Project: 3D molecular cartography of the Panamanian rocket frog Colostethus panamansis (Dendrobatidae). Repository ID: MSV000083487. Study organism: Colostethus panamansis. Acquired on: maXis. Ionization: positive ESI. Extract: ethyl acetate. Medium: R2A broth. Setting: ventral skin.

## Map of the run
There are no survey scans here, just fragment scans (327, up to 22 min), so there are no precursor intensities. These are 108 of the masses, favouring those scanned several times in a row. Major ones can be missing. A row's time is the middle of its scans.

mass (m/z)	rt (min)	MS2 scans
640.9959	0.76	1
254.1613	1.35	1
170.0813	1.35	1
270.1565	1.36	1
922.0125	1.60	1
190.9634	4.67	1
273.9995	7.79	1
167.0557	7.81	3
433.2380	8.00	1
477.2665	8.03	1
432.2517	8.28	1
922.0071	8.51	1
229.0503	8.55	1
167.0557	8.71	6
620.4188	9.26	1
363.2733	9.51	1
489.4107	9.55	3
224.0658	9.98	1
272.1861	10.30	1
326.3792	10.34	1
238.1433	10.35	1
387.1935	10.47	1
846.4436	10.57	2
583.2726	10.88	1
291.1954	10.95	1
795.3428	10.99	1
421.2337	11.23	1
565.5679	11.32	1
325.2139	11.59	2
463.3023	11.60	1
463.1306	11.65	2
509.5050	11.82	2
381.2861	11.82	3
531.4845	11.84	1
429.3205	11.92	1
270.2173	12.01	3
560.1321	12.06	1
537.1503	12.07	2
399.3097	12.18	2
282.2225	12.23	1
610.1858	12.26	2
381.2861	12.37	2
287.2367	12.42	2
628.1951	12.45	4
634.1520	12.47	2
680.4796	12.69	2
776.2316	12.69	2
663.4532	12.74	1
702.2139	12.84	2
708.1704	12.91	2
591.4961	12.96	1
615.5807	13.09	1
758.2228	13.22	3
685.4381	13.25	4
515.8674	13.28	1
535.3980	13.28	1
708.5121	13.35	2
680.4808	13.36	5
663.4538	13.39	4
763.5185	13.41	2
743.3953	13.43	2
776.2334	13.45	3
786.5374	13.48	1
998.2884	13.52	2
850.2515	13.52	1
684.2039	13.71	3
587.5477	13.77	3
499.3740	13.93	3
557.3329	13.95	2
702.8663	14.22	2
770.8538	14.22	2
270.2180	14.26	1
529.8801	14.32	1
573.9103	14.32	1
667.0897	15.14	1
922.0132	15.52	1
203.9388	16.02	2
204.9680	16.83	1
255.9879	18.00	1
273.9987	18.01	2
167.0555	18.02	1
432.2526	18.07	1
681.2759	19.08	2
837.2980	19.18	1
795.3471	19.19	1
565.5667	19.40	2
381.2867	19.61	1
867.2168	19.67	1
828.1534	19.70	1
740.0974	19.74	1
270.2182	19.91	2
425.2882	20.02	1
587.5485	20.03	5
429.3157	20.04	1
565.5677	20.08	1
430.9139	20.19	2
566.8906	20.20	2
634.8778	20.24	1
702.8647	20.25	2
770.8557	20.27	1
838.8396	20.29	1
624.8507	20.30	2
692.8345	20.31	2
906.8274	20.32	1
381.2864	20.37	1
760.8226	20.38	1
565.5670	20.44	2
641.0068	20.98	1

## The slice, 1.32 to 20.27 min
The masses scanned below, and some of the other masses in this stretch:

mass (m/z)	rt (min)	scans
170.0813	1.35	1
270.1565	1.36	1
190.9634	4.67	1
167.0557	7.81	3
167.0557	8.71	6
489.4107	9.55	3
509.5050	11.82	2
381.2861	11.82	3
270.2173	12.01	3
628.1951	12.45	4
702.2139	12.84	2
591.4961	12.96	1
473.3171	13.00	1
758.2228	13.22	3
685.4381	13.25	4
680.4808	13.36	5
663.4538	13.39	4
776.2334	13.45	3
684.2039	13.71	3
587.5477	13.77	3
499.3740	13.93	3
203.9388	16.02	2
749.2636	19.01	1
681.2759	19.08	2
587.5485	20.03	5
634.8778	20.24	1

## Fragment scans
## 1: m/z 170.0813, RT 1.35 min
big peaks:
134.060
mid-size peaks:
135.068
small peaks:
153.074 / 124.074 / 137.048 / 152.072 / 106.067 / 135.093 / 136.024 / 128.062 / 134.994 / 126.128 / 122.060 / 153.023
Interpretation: Ion C8H12NO3+, likely [M+H]+ of C8H11NO3; structure open. This scan alone may not settle the call.
Peak assignments: m/z 152.072 C8H10NO2+ loss of H2O | m/z 134.060 C8H8NO+ loss of 2 H2O | m/z 122.060 C7H8NO+ loss of CH4O2
Candidates for C8H11NO3 [M+H]+, with the chance of each: pyridoxine, Cc1ncc(CO)c(CO)c1O: 0.13 | none of these: 0.87

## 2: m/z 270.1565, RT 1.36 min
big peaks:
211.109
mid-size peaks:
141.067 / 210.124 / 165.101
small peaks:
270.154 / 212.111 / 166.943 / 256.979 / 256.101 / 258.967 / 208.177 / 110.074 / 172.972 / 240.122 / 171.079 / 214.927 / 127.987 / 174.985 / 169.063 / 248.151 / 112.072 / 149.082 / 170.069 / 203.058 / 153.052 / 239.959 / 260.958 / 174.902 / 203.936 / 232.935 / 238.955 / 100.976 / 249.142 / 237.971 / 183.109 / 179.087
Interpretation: Tentative composition C11H20N5O3+. This scan alone may not settle the call.
Peak assignments: m/z 270.154 C11H20N5O3+ (precursor) | m/z 211.109 C10H15N2O3+ loss of CH5N3 | m/z 210.124 C10H16N3O2+ loss of CH4N2O | m/z 149.082 C7H9N4+ | m/z 141.067 C6H9N2O2+

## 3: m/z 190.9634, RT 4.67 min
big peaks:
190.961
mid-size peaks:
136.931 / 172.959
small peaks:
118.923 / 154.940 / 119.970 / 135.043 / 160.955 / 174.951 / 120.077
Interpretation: Reads as inorganic or metal-containing ion.

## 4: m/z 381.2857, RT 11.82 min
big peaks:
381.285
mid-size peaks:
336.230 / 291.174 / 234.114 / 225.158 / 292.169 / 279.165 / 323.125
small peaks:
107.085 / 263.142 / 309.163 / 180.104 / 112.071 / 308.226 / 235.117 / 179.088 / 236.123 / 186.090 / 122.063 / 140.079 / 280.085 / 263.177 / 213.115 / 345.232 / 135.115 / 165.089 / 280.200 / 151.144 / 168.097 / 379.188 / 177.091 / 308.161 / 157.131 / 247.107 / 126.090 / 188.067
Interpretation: Tentative composition C20H37N4O3+. This scan alone may not settle the call.

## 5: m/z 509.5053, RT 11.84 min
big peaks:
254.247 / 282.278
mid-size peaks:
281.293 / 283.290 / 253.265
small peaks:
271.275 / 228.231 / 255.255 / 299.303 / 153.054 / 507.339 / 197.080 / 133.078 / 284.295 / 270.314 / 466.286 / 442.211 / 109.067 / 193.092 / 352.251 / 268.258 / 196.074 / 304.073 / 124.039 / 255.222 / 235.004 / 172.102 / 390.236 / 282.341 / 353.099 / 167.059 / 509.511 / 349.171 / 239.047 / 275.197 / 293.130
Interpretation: [M+H]+ of C32H64N2O2; probably N-[2-(tetradecanoylamino)ethyl]hexadecanamide, CCCCCCCCCCCCCCCC(=O)NCCNC(=O)CCCCCCCCCCCCC or a near isomer. Likely class: Fatty Acyls. This scan alone may not settle the call.
Peak assignments: m/z 299.303 C18H39N2O+ | m/z 282.278 C18H36NO+ | m/z 281.293 C18H37N2+ | m/z 271.275 C16H35N2O+ | m/z 270.314 C18H40N+ | m/z 254.247 C16H32NO+ | m/z 253.265 C16H33N2+ | m/z 228.231 C14H30NO+

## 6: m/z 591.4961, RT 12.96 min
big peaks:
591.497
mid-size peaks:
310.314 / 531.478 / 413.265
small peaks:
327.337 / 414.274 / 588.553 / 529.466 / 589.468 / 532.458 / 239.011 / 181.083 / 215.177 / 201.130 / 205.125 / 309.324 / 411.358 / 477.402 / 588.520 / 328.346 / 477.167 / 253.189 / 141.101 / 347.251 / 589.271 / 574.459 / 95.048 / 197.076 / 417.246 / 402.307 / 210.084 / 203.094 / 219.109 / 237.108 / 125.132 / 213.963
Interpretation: Neutral losses: C2H4O2 to 531.478. By mass alone: 125.132 C9H17+.

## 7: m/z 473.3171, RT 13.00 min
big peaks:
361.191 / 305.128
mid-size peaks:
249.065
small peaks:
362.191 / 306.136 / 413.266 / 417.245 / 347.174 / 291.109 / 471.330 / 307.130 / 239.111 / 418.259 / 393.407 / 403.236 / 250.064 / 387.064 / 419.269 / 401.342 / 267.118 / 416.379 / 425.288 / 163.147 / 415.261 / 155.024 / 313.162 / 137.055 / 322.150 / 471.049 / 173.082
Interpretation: Ion C29H46O3P+, likely [M+H]+ of C29H45O3P; structure open. Likely class: Benzene and substituted derivatives. This scan alone may not settle the call.
Peak assignments: m/z 403.236 C24H36O3P+ loss of C5H10 | m/z 361.191 C21H30O3P+ | m/z 347.174 C20H28O3P+ | m/z 305.128 C17H22O3P+ | m/z 249.065 C13H14O3P+
Candidates for C29H45O3P [M+H]+, with the chance of each: CC(C)(C)c1ccc(OP(C)(=O)Oc2ccc(C(C)(C)C)cc2C(C)(C)C)c(C(C)(C)C)c1: 0.22 | bis(2,4-ditert-butylphenyl) methyl phosphite, COP(Oc1ccc(C(C)(C)C)cc1C(C)(C)C)Oc1ccc(C(C)(C)C)cc1C(C)(C)C: 0.12 | Cc1cc(C(C)(C)C)c(OP(O)Oc2ccc(C(C)(C)C)cc2C(C)(C)C)c(C(C)(C)C)c1: 0.10 | none of these: 0.56

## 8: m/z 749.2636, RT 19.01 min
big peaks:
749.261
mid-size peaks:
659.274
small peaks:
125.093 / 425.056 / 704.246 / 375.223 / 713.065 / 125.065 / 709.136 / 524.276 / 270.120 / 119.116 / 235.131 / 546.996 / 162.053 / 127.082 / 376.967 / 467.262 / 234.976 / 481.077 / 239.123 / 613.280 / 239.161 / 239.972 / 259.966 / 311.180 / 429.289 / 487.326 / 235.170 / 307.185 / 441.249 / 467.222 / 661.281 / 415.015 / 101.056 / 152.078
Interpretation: Neutral losses: CH3NO to 704.246. By mass alone: 119.116 C5H15N2O+.

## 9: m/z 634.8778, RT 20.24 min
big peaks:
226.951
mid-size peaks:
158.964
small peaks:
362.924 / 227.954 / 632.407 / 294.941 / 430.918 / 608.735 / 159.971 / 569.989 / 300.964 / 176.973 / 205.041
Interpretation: Reads as salt cluster ion.

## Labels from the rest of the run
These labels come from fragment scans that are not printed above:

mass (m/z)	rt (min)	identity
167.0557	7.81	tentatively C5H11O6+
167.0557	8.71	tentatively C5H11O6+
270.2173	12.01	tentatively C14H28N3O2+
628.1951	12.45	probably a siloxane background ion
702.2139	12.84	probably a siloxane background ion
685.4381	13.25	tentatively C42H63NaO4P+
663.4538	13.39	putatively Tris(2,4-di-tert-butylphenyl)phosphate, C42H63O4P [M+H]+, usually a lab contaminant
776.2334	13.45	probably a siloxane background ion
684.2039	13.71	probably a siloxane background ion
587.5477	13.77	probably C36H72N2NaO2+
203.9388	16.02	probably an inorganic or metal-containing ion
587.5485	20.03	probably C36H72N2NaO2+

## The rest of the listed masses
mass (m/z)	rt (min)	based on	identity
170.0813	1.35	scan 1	probably C8H11NO3 [M+H]+
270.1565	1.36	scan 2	tentatively C11H20N5O3+
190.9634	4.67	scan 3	probably an inorganic or metal-containing ion
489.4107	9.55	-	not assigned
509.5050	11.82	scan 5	likely N-[2-(tetradecanoylamino)ethyl]hexadecanamide or an isomer, C32H64N2O2 [M+H]+, usually a lab contaminant
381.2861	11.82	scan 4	tentatively C20H37N4O3+
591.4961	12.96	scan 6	not assigned
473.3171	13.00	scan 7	probably C29H45O3P [M+H]+
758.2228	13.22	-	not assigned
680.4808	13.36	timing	probably [M+NH4]+ of the molecule that gives 663.4538 (putatively Tris(2,4-di-tert-butylphenyl)phosphate), usually a lab contaminant
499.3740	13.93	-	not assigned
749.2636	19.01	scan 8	not assigned
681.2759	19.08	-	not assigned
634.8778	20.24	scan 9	probably a salt cluster ion

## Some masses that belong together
- At 13.39 min, 2 masses probably come from one molecule, putatively Tris(2,4-di-tert-butylphenyl)phosphate (C42H63O4P), usually a lab contaminant: 663.4538 [M+H]+ and 680.4808 [M+NH4]+.